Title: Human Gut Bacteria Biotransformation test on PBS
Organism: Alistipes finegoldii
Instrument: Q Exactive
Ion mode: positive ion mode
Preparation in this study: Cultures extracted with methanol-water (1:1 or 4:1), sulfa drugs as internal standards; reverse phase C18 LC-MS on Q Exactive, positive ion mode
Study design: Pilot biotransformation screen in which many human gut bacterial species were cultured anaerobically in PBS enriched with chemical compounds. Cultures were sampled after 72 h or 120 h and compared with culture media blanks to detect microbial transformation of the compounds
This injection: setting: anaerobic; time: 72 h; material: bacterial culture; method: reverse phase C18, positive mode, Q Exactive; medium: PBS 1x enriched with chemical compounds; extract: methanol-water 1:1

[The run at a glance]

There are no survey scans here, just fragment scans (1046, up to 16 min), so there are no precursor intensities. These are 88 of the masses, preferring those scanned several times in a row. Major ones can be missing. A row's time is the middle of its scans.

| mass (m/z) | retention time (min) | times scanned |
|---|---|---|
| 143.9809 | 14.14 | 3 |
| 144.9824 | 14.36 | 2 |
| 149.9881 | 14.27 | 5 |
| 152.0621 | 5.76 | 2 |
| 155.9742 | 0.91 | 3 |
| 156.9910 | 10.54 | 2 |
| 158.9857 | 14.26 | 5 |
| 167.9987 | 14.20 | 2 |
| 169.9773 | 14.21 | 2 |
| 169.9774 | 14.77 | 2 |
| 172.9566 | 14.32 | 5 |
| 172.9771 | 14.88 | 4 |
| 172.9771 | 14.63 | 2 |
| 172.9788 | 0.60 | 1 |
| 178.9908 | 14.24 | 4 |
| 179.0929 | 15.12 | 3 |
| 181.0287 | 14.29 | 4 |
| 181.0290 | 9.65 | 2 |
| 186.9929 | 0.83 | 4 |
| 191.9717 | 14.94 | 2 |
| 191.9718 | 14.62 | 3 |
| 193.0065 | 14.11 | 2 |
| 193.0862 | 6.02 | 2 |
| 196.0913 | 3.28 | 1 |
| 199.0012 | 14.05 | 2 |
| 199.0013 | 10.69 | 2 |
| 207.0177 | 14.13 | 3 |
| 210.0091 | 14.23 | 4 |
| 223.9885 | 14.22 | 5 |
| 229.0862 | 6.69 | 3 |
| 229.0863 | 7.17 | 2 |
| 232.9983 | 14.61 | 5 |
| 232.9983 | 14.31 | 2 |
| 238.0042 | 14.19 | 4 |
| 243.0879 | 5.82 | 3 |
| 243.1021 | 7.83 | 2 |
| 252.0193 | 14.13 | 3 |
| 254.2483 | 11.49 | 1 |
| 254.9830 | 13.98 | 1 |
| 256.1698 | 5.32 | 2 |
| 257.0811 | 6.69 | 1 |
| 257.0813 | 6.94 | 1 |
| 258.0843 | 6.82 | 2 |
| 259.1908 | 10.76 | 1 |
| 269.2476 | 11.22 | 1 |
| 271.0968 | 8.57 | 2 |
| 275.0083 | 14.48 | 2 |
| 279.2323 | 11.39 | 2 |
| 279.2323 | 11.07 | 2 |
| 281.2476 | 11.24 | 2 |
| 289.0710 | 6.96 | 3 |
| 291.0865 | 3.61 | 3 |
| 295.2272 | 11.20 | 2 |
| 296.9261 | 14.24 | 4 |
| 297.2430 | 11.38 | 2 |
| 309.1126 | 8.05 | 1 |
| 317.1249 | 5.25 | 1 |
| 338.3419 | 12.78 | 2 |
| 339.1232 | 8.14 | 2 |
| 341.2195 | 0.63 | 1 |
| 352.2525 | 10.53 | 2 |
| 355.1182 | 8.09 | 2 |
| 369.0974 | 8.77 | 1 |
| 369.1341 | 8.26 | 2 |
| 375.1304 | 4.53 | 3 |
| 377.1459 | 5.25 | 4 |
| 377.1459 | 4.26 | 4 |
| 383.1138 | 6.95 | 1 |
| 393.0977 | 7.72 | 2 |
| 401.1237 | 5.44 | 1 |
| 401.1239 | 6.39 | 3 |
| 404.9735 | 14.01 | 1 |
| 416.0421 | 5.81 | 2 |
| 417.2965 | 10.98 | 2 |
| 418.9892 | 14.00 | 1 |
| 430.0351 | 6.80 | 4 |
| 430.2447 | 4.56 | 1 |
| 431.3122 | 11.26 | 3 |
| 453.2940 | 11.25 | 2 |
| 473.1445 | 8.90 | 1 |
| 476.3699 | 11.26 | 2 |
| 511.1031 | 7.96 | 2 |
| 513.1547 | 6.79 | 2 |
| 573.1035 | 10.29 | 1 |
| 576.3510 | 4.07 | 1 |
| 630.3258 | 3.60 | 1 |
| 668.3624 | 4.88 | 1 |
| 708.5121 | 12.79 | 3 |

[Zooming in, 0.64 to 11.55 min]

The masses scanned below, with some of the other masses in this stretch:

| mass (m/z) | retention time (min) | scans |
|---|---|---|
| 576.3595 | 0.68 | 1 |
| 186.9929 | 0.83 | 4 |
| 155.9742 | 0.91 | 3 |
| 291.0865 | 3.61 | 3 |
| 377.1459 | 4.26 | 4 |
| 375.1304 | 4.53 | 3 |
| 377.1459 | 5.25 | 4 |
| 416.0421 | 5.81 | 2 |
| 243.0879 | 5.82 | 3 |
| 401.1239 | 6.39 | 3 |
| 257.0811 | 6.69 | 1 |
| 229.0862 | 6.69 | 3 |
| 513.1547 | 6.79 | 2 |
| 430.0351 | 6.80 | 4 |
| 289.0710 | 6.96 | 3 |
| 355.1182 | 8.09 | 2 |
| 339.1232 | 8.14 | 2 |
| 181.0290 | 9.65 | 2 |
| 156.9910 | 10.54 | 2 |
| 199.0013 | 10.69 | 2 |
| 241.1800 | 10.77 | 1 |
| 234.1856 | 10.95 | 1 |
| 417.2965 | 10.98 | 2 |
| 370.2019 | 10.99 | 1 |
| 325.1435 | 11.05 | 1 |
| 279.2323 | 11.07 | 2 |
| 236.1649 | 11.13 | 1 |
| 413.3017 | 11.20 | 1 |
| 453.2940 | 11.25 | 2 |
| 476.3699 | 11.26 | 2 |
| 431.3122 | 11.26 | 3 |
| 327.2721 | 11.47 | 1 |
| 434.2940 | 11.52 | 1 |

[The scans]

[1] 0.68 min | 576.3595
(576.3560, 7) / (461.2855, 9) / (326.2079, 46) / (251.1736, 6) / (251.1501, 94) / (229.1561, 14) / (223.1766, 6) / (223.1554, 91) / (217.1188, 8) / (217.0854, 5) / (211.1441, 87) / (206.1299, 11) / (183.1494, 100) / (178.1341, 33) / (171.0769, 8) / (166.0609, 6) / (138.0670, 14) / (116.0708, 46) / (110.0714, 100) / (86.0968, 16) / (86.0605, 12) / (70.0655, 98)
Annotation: Unassigned.

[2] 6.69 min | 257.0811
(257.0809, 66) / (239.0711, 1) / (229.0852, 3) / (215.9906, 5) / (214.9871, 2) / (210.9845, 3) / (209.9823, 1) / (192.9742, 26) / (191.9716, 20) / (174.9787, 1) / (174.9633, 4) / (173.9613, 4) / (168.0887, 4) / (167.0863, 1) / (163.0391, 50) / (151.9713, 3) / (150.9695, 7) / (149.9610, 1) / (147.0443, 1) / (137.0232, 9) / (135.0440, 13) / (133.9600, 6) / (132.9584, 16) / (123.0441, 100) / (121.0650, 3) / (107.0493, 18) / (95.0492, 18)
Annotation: Tentatively Dihydrodaidzein, O=C1c2ccc(O)cc2OCC1c1ccc(O)cc1 (C15H12O4, [M+H]+). Likely class: Isoflavonoids.
Peaks: 95.0492 = C6H7O+; 107.0493 = C7H7O+; 123.0441 = C7H7O2+; 135.0440 = C8H7O2+; 137.0232 = C7H5O3+; 163.0391 = C9H7O3+ (C6H6O lost); 257.0809 = C15H13O4+ (precursor)
Structure candidates for C15H12O4 [M+H]+, most likely first: Dihydrodaidzein, O=C1c2ccc(O)cc2OCC1c1ccc(O)cc1 (53%); 5-hydroxy-3-(4-hydroxyphenyl)-2,3-dihydrochromen-4-one, O=C1c2c(O)cccc2OCC1c1ccc(O)cc1 (5%); not listed (42%)

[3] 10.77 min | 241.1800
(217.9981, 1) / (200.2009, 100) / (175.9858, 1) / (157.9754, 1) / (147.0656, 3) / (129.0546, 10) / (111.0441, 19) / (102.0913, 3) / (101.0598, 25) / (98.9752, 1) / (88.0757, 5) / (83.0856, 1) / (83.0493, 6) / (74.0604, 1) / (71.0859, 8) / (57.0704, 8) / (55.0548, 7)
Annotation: Composition C14H25O3+; not identified further. Another ion of the same compound would help confirm this. Much of the strong signal is not assigned to this ion.

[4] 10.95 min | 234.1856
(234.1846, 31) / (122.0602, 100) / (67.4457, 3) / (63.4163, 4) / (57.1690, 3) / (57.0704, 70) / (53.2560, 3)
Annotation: Ion C15H24NO+, likely [M+H]+ of C15H23NO; structure open.
Peaks: 57.0704 = C4H9+; 122.0602 = C7H8NO+; 234.1846 = C15H24NO+ (precursor)

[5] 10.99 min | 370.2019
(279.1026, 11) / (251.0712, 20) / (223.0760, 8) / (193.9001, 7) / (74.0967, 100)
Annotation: Best ion formula, uncertain: C22H28NO4+. Another ion of the same compound would help confirm this.
Peaks: 74.0967 = C4H12N+; 223.0760 = C15H11O2+

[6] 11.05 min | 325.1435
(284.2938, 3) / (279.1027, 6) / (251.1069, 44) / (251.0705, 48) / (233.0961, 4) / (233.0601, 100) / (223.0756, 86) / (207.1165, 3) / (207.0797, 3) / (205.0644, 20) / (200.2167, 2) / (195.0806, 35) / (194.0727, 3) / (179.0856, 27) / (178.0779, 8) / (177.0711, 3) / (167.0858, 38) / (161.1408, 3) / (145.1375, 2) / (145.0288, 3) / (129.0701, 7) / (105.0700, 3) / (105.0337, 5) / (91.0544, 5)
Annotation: Ion C20H21O4+, likely [M+H]+ of C20H20O4; structure open.
Peaks: 91.0544 = C7H7+; 105.0337 = C7H5O+; 129.0701 = C10H9+; 167.0858 = C13H11+; 179.0856 = C14H11+; 195.0806 = C14H11O+; 205.0644 = C15H9O+; 223.0756 = C15H11O2+; 233.0961 = C17H13O+ (C3H8O3 lost); 251.0705 = C16H11O3+ (C4H10O lost); 251.1069 = C17H15O2+ (C3H6O2 lost); 279.1027 = C18H15O3+ (C2H6O lost)
Structure candidates for C20H20O4 [M+H]+, most likely first: diethyl (E)-2,3-diphenylbut-2-enedioate, CCOC(=O)C(=C(C(=O)OCC)c1ccccc1)c1ccccc1 (34%); not listed (66%)

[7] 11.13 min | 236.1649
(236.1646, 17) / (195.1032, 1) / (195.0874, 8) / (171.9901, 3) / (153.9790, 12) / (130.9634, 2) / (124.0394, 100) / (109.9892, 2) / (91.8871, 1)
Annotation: Ion C14H22NO2+, likely [M+H]+ of C14H21NO2; structure open.
Peaks: 124.0394 = C6H6NO2+; 236.1646 = C14H22NO2+ (precursor)
Structure candidates for C14H21NO2 [M+H]+, most likely first: octyl pyridine-4-carboxylate, CCCCCCCCOC(=O)c1ccncc1 (29%); 2-methyl-heptyl isonicotinate, CCCCCC(C)COC(=O)c1ccncc1 (14%); not listed (57%)

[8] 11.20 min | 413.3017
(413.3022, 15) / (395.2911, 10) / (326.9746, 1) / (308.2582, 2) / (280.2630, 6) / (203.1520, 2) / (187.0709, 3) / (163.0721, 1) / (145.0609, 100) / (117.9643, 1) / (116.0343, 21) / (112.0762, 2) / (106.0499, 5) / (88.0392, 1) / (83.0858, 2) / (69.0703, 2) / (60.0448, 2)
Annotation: Composition C22H41N2O5+; not identified further. Likely class: Carboxylic acids and derivatives. This scan alone may not settle the call.
Peaks: 106.0499 = C3H8NO3+; 116.0343 = C4H6NO3+; 145.0609 = C5H9N2O3+; 280.2630 = C18H34NO+; 395.2911 = C22H39N2O4+ (H2O lost); 413.3022 = C22H41N2O5+ (precursor)

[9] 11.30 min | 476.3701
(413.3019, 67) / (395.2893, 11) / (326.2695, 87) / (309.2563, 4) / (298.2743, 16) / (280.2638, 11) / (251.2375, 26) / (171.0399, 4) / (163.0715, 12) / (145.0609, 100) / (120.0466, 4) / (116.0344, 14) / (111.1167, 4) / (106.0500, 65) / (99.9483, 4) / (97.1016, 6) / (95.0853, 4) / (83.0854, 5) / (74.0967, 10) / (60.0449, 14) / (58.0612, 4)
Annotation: Ion C24H50N3O6+, likely [M+NH4]+ of C24H46N2O6; structure open.
Peaks: 60.0449 = C2H6NO+; 74.0967 = C4H12N+; 83.0854 = C6H11+; 95.0853 = C7H11+; 97.1016 = C7H13+; 106.0500 = C3H8NO3+; 111.1167 = C8H15+; 116.0344 = C4H6NO3+; 145.0609 = C5H9N2O3+; 163.0715 = C5H11N2O4+; 171.0399 = C6H7N2O4+; 251.2375 = C17H31O+; 280.2638 = C18H34NO+; 298.2743 = C18H36NO2+; 326.2695 = C19H36NO3+; 413.3019 = C22H41N2O5+

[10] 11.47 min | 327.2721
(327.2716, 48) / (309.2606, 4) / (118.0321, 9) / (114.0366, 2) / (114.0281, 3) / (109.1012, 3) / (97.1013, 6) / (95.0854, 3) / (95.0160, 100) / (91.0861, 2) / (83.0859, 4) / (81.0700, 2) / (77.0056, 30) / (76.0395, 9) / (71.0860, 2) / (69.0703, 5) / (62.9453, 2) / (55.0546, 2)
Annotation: Unknown.

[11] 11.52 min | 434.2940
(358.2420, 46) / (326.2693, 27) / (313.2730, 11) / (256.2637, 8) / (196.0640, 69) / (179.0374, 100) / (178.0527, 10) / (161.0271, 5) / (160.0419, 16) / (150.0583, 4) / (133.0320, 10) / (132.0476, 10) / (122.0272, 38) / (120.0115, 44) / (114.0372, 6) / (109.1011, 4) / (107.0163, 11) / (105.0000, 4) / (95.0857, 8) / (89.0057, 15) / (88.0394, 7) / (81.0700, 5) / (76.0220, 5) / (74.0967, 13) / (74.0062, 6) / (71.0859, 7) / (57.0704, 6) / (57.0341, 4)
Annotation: [M+H]+ of C22H43NO5S; a weak lead is CCCCCCCCCCCCCCCC(=O)NC(CSCC(O)CO)C(=O)O or something close to it. Likely class: Carboxylic acids and derivatives.
Peaks: 57.0704 = C4H9+; 71.0859 = C5H11+; 74.0062 = C2H4NS+; 74.0967 = C4H12N+; 76.0220 = C2H6NS+; 81.0700 = C6H9+; 88.0394 = C3H6NO2+; 89.0057 = C3H5OS+; 95.0857 = C7H11+; 107.0163 = C3H7O2S+; 114.0372 = C5H8NS+; 120.0115 = C3H6NO2S+; 122.0272 = C3H8NO2S+; 132.0476 = C5H10NOS+; 133.0320 = C5H9O2S+; 150.0583 = C5H12NO2S+; 160.0419 = C6H10NO2S+; 161.0271 = C6H9O3S+; 178.0527 = C6H12NO3S+; 179.0374 = C6H11O4S+; 196.0640 = C6H14NO4S+; 256.2637 = C16H34NO+; 313.2730 = C19H37O3+; 326.2693 = C19H36NO3+; 358.2420 = C19H36NO3S+ (C3H8O2 lost)

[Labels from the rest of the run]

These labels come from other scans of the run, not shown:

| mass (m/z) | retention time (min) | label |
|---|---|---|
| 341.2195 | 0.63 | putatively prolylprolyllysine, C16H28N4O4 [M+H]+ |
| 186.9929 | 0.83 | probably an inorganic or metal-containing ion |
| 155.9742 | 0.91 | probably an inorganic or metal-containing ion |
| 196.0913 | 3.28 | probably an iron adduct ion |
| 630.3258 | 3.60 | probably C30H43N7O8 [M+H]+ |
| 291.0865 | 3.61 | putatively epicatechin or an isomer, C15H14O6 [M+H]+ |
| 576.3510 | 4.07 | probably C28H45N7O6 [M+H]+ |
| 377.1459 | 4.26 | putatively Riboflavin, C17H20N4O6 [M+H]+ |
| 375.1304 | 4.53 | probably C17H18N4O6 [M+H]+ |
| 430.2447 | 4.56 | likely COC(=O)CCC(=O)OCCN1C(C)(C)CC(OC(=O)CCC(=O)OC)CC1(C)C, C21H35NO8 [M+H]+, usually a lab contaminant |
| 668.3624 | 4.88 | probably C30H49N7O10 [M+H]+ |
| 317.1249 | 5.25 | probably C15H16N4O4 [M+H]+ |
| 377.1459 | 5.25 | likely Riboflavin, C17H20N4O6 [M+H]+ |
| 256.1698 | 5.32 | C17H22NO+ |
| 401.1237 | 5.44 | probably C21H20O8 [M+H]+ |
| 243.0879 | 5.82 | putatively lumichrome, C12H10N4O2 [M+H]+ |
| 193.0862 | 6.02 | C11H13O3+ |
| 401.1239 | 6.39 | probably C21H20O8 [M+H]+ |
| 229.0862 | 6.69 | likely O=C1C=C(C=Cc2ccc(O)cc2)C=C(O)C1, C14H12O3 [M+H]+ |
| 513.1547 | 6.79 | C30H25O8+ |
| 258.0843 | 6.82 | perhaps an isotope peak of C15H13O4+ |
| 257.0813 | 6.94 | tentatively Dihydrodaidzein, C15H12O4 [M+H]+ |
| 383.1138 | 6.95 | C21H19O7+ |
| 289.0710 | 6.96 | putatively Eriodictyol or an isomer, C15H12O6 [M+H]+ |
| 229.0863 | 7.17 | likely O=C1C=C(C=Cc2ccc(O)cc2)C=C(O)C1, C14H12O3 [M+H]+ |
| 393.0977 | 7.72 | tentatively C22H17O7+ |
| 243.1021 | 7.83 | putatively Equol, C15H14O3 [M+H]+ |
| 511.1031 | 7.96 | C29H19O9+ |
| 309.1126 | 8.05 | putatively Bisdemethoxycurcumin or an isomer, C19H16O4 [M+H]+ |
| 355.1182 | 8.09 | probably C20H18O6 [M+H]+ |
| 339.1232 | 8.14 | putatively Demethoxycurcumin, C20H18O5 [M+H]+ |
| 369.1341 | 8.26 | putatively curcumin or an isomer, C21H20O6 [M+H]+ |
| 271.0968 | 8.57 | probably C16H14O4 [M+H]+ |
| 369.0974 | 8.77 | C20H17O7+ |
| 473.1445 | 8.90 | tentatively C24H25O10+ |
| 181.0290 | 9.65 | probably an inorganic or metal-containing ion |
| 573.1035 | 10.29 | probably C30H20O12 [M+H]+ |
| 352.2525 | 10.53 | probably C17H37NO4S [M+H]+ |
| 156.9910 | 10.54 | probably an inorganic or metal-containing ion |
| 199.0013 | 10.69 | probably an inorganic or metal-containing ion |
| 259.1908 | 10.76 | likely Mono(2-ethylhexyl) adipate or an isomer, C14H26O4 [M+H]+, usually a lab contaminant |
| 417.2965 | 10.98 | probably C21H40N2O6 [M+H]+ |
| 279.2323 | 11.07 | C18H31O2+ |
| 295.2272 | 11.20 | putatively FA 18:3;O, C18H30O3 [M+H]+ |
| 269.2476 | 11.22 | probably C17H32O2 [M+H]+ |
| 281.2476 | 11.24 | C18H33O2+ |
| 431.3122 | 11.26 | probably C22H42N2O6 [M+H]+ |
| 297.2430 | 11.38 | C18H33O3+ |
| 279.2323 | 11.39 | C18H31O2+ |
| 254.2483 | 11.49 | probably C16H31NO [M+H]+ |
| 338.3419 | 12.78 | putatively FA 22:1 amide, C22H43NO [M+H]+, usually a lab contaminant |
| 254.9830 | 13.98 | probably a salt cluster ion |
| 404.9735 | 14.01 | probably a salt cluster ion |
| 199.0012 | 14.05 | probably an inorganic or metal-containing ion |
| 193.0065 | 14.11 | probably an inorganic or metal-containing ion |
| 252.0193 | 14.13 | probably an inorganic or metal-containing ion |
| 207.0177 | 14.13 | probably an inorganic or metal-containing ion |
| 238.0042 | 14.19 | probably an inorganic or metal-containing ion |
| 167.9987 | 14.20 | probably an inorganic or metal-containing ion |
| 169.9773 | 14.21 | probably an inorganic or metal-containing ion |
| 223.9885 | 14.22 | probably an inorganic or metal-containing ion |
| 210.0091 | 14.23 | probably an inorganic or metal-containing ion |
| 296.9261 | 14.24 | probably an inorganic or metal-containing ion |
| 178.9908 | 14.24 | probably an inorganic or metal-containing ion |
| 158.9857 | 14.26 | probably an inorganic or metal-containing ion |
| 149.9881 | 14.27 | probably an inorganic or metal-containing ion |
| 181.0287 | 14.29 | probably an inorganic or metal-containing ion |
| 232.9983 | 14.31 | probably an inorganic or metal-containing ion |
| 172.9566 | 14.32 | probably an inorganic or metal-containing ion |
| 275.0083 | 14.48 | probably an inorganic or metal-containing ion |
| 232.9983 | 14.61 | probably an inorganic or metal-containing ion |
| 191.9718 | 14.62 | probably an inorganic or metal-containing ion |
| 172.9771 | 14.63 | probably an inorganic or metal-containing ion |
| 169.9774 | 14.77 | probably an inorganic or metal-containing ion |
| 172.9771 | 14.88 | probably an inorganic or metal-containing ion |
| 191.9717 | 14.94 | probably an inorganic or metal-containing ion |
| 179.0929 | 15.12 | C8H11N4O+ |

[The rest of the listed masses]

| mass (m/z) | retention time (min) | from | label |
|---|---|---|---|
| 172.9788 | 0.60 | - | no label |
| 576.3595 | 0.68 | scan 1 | no label |
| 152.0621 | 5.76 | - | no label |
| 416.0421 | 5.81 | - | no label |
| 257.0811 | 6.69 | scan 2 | tentatively Dihydrodaidzein, C15H12O4 [M+H]+ |
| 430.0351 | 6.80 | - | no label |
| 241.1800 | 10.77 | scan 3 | probably C14H25O3+ (the spectrum may be mixed) |
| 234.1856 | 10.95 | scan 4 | probably C15H23NO [M+H]+ |
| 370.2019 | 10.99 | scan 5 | tentatively C22H28NO4+ |
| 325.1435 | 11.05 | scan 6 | probably C20H20O4 [M+H]+ |
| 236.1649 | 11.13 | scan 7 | probably C14H21NO2 [M+H]+ |
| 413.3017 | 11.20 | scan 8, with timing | probably [M+H-H2O]+ of the molecule that gives 431.3122 (C22H42N2O6) |
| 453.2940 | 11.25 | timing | probably [M+Na]+ of the molecule that gives 431.3122 (C22H42N2O6) |
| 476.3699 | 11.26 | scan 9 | probably C24H46N2O6 [M+NH4]+ |
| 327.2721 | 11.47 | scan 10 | no label |
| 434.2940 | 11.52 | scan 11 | tentatively CCCCCCCCCCCCCCCC(=O)NC(CSCC(O)CO)C(=O)O or an isomer, C22H43NO5S [M+H]+ |
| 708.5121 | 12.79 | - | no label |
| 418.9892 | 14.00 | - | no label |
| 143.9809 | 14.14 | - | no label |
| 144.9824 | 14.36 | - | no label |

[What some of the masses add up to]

- At 11.26 min, 3 masses probably come from one molecule, C22H42N2O6: 431.3122 [M+H]+, 453.2940 [M+Na]+ and 413.3017 [M+H-H2O]+.